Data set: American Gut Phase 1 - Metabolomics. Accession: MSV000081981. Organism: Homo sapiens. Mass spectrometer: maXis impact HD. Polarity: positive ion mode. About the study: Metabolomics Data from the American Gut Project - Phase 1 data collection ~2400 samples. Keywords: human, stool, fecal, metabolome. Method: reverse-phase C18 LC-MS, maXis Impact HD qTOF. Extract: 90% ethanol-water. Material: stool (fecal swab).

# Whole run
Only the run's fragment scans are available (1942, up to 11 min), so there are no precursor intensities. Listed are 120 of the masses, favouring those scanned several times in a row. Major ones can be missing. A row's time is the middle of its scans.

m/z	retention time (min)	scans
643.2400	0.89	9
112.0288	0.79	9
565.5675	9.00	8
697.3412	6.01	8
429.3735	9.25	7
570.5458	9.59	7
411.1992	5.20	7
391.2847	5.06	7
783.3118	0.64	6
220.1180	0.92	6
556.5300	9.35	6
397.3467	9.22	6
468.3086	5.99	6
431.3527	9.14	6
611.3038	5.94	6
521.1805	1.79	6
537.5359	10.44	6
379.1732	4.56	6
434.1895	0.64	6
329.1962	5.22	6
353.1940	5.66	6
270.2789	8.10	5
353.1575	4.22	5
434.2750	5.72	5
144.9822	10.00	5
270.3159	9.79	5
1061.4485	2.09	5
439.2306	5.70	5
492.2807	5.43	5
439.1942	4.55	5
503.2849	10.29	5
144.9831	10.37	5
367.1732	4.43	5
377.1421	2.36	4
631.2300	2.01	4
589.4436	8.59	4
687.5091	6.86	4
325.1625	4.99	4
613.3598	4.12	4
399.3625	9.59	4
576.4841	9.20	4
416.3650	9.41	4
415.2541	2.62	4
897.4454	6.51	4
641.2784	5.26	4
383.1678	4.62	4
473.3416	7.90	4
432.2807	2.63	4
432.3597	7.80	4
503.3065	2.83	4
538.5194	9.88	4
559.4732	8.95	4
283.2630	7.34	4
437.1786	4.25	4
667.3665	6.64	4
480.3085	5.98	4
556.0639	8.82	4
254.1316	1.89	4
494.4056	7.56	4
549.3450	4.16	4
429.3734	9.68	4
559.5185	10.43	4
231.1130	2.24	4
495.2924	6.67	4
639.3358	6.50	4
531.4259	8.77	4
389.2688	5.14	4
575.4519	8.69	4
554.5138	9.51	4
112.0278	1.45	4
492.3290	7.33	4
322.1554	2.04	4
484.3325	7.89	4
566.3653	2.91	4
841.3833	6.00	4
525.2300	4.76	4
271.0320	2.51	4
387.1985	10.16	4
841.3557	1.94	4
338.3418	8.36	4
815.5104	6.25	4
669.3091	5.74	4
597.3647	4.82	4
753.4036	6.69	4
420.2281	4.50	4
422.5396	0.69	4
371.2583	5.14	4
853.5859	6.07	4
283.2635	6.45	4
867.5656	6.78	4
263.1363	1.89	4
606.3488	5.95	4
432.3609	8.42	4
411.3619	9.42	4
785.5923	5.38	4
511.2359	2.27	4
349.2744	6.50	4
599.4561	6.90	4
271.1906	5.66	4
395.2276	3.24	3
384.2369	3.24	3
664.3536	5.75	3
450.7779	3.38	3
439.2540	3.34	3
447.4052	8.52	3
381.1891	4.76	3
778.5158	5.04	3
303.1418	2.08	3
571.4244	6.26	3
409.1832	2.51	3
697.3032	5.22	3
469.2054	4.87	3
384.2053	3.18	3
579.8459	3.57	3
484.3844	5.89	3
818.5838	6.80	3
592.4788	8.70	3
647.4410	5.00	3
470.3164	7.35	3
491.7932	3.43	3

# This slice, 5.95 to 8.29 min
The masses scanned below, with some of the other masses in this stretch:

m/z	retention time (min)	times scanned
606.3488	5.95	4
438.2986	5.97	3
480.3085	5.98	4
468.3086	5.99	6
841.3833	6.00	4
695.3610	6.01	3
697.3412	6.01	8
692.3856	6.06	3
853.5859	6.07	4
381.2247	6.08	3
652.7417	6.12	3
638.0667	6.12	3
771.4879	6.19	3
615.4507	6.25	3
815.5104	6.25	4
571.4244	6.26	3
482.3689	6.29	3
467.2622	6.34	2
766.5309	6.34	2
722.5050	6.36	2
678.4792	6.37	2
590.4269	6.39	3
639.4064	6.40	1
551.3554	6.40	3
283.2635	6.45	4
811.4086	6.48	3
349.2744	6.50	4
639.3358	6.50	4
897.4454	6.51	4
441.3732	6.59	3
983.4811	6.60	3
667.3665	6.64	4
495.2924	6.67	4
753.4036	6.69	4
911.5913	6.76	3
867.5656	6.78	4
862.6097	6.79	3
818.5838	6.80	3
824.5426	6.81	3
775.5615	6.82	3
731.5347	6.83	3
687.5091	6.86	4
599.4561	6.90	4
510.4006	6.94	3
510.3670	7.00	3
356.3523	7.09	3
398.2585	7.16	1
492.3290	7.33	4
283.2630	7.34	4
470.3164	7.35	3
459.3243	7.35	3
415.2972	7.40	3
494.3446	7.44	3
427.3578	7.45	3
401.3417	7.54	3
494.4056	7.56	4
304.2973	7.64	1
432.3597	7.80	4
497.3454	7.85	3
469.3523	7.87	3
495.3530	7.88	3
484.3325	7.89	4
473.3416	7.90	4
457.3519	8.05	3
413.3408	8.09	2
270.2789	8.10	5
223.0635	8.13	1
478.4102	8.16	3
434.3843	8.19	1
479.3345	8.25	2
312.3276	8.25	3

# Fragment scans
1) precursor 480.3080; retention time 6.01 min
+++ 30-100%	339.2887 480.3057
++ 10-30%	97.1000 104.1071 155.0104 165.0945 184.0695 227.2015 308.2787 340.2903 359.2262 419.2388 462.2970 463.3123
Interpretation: Formula only (level 4): ion C23H47NO7P+; adduct uncertain.
Assigned peaks:
- 104.1071 C5H14NO+
- 155.0104 C3H8O5P+
- 227.2015 C14H27O2+
- 339.2887 C21H39O3+
- 462.2970 C23H45NO6P+
- 480.3057 C23H47NO7P+ (precursor)

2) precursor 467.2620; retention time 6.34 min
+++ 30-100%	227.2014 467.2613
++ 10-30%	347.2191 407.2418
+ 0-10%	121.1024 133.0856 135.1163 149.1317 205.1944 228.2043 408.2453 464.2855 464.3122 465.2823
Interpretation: Likely formula C23H40O8 ([M+Na]+, ion C23H40NaO8+). Confidence 0.80.
Assigned peaks:
- 135.1163 C10H15+
- 149.1317 C11H17+
- 205.1944 C15H25+
- 227.2014 C14H27O2+
- 347.2191 C19H32NaO4+
- 407.2418 C21H36NaO6+
- 467.2613 C23H40NaO8+ (precursor)

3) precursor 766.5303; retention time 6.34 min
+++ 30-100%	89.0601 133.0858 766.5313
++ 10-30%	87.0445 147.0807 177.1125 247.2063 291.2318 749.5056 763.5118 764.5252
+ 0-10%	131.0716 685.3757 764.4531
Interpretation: Ion formula probably C39H76NO13+. Confidence 0.59.
Assigned peaks:
- 87.0445 C4H7O2+
- 89.0601 C4H9O2+
- 147.0807 C10H11O+
- 177.1125 C8H17O4+
- 247.2063 C17H27O+
- 291.2318 C19H31O2+
- 749.5056 C39H73O13+
- 766.5313 C39H76NO13+ (precursor)
Chance of each structure for C39H72O13 [M+NH4]+:
- 48% CCCCCCCCCc1ccc(OCCOCCOCCOCCOCCOCCOCCOCCOCCOCCOCCOCCO)cc1
- 52% not listed

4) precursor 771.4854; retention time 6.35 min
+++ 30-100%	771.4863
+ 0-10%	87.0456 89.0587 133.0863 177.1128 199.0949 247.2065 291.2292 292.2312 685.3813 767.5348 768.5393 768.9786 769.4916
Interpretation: Ion formula probably C39H72NaO13+.

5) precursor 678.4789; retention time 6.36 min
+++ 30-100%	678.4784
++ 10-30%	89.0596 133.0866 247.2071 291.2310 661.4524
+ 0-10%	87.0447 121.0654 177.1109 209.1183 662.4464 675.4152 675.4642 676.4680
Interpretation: Ion formula probably C35H68NO11+. Confidence 0.77.
Assigned peaks:
- 87.0447 C4H7O2+
- 89.0596 C4H9O2+
- 121.0654 C8H9O+
- 209.1183 C12H17O3+
- 661.4524 C35H65O11+
- 662.4464 C34H64NO11+
- 678.4784 C35H68NO11+ (precursor)

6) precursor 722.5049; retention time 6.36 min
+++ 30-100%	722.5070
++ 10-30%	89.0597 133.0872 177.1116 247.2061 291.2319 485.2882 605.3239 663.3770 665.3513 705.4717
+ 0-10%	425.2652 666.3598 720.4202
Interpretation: [M+NH4]+ of C37H68O12; best candidate, uncertain: CCCCCCCCCc1ccc(OCCOCCOCCOCCOCCOCCOCCOCCOCCOCCOCCO)cc1.

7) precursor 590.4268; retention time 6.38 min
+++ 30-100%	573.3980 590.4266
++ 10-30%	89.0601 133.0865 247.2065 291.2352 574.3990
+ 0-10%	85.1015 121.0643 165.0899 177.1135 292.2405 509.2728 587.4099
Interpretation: Ion formula C31H60NO9+; adduct and structure open. This scan alone may not settle the call.

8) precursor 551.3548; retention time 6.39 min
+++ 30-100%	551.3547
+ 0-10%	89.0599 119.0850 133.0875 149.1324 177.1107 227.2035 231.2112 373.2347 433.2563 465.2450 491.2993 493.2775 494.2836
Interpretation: Ion formula probably C29H52NaO8+. Another ion of the same compound would help confirm this. Confidence 0.82.
Assigned peaks:
- 119.0850 C9H11+
- 149.1324 C11H17+
- 231.2112 C17H27+
- 373.2347 C21H34NaO4+
- 433.2563 C23H38NaO6+
- 465.2450 C23H38NaO8+
- 491.2993 C26H44NaO7+
- 493.2775 C25H42NaO8+
- 551.3547 C29H52NaO8+ (precursor)

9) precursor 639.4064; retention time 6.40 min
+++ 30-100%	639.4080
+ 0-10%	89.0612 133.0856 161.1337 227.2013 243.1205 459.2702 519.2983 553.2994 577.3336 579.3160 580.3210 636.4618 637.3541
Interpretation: Ion formula C33H60NaO10+; adduct and structure open. Another ion of the same compound would help confirm this.

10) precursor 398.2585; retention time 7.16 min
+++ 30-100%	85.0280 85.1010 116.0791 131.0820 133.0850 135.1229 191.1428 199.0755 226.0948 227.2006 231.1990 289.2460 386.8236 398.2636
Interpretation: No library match. Formula: undetermined. Low-mass fragments fit 131.0820 C5H11N2O2+, 85.1010 C6H13+, 85.0280 C4H5O2+.

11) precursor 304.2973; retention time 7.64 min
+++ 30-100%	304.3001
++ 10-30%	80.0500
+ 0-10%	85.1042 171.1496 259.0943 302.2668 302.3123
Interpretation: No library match. Formula: undetermined. Low-mass fragments fit 80.0500 C5H6N+.

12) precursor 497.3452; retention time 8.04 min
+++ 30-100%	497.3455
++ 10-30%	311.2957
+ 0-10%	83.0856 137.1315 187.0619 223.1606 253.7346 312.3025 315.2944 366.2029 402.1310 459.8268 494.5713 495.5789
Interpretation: Ion formula probably C26H50NaO7+. Another ion of the same compound would help confirm this.

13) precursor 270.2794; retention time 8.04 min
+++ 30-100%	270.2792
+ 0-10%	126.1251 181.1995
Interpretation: Ion formula C17H36NO+; adduct and structure open. This scan alone may not settle the call.

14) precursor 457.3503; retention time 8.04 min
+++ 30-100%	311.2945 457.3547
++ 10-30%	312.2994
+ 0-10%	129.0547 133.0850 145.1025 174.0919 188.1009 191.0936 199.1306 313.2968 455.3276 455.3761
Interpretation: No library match. Formula: undetermined.

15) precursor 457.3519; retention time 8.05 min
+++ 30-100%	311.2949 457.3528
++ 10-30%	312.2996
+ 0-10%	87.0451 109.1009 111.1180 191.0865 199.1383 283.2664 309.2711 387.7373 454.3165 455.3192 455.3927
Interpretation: Ion formula probably C26H49O6+. This scan alone may not settle the call. Confidence 0.88.
Assigned peaks:
- 87.0451 C4H7O2+
- 109.1009 C8H13+
- 311.2949 C20H39O2+
- 457.3528 C26H49O6+ (precursor)

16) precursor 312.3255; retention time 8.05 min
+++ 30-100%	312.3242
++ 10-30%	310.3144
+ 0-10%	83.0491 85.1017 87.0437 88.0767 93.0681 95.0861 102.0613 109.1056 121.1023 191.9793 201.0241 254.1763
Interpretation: Ion formula probably C20H42NO+. This scan alone may not settle the call.

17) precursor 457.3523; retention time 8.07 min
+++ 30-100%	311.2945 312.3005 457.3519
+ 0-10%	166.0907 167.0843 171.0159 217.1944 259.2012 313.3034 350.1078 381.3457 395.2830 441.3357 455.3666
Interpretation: Ion formula probably C26H49O6+. This scan alone may not settle the call. Confidence 0.85.
Assigned peaks:
- 217.1944 C16H25+
- 311.2945 C20H39O2+
- 457.3519 C26H49O6+ (precursor)

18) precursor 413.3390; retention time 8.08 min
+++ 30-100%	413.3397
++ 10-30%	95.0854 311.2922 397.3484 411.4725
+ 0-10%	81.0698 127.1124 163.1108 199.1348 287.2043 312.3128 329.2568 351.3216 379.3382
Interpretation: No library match. Formula: undetermined. Low-mass fragments fit 127.1124 C8H15O+, 95.0854 C7H11+, 81.0698 C6H9+.

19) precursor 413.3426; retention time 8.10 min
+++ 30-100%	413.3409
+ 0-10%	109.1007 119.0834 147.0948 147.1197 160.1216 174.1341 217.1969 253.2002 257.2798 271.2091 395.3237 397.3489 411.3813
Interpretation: Ion formula probably C28H45O2+. This scan alone may not settle the call.

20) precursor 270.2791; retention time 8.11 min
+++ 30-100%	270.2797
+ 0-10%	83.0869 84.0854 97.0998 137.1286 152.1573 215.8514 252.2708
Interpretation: Ion formula probably C17H36NO+.

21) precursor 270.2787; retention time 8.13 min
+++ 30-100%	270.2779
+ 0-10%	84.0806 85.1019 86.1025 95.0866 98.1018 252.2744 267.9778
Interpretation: Ion formula probably C17H36NO+.

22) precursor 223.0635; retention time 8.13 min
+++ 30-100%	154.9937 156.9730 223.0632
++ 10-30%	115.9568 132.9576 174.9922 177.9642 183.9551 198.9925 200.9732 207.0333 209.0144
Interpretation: Likely siloxane background ion. This scan alone may not settle the call. Confidence 0.93.

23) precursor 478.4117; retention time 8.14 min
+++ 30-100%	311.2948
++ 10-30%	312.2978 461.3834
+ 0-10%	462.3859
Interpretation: Ion formula C26H56NO6+; adduct and structure open. Much of the strong signal is not assigned to this ion.

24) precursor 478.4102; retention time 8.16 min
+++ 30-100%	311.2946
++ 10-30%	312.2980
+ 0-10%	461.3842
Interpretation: Ion formula C26H56NO6+; adduct and structure open. Much of the strong signal is not assigned to this ion.

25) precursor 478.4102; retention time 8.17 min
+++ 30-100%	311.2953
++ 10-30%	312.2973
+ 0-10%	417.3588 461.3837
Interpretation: Ion formula C26H56NO6+; adduct and structure open. Much of the strong signal is not assigned to this ion.

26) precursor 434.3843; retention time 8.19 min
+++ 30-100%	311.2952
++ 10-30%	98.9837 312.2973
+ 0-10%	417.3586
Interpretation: Ion formula C24H52NO5+; adduct and structure open. Much of the strong signal is not assigned to this ion.

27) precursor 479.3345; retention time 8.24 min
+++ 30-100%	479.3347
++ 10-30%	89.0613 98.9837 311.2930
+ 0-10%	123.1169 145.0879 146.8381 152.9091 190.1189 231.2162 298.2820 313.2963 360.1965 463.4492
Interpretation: Ion formula probably C26H48NaO6+. Another ion of the same compound would help confirm this.

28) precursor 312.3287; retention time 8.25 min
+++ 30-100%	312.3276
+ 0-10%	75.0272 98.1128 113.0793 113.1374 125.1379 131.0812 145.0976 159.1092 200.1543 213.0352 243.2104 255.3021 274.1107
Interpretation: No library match. Formula: undetermined.

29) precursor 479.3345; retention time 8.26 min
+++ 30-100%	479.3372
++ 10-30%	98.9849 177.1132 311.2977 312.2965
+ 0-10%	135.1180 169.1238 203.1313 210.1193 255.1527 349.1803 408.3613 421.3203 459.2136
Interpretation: Ion formula probably C26H48NaO6+. Another ion of the same compound would help confirm this.

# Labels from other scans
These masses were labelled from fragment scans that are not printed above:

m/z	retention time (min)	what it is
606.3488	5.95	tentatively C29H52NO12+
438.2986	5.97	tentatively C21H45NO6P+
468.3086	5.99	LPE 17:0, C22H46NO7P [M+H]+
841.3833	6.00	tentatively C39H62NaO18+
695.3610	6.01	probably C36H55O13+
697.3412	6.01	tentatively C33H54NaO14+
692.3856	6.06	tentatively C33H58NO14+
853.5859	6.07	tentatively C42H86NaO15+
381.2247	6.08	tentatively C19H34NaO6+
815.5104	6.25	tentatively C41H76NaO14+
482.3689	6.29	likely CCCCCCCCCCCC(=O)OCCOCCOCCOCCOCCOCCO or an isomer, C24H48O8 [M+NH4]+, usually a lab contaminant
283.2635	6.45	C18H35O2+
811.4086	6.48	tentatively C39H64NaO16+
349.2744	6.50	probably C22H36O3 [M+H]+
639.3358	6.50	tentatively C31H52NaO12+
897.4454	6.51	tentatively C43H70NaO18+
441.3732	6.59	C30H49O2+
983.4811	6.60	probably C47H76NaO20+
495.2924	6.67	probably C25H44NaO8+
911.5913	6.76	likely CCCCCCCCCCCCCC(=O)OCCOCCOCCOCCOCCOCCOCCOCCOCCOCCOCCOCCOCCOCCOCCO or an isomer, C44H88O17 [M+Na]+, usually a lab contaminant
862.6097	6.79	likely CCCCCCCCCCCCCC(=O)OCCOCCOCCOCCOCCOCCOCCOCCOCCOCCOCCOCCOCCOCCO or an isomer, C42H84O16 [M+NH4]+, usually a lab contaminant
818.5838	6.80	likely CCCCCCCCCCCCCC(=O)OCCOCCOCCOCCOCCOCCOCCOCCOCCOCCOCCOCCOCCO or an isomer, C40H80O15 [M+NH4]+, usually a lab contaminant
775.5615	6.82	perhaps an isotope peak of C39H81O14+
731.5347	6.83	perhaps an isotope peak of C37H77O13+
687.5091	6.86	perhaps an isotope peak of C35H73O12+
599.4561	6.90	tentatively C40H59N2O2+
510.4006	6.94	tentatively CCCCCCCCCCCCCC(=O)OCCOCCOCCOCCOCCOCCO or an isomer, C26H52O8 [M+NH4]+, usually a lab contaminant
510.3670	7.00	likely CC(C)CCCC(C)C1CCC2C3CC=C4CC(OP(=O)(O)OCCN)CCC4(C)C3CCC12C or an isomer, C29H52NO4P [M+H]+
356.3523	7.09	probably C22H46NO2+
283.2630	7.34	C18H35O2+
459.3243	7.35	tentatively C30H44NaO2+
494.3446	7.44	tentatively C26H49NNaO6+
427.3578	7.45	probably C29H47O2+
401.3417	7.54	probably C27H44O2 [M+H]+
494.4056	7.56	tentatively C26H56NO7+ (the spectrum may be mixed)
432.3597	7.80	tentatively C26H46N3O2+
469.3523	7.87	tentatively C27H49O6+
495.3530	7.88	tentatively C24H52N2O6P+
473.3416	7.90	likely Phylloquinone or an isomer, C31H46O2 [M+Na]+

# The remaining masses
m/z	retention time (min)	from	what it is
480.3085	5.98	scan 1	C23H47NO7P+
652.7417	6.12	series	likely an ethoxylated polymer, in a series with steps of C2H4O
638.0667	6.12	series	likely an ethoxylated polymer, in a series with steps of C2H4O
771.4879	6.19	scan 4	tentatively C39H72NaO13+
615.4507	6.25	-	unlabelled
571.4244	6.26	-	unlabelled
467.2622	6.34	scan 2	probably C23H40O8 [M+Na]+
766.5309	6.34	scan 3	tentatively C39H76NO13+, in a PEG-type series, so probably a contaminant
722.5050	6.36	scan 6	tentatively CCCCCCCCCc1ccc(OCCOCCOCCOCCOCCOCCOCCOCCOCCOCCOCCO)cc1, C37H68O12 [M+NH4]+, usually a lab contaminant
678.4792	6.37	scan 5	tentatively C35H68NO11+, in a PEG-type series, so probably a contaminant
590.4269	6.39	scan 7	probably C31H60NO9+, in a PEG-type series, so probably a contaminant
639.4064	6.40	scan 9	probably C33H60NaO10+
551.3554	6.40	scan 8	tentatively C29H52NaO8+
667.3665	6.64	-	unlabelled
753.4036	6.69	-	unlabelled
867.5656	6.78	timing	probably [M+Na]+ of the molecule that gives 862.6097 (C42H84O16), usually a lab contaminant
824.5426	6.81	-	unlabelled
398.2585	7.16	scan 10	unlabelled
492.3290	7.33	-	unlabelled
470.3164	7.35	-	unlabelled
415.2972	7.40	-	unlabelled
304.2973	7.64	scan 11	unlabelled
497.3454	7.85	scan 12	tentatively C26H50NaO7+
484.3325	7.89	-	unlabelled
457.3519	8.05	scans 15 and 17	tentatively C26H49O6+
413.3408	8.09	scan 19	tentatively C28H45O2+
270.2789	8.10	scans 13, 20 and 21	probably C17H36NO+
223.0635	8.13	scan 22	probably a siloxane background ion
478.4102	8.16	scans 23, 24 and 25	probably C26H56NO6+ (the spectrum may be mixed)
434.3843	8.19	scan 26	probably C24H52NO5+ (the spectrum may be mixed)
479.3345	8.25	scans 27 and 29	tentatively C26H48NaO6+
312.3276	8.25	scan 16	tentatively C20H42NO+

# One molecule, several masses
- At 6.79 min, 2 masses probably come from one molecule, likely CCCCCCCCCCCCCC(=O)OCCOCCOCCOCCOCCOCCOCCOCCOCCOCCOCCOCCOCCOCCO or an isomer (C42H84O16), usually a lab contaminant: 862.6097 [M+NH4]+ and 867.5656 [M+Na]+.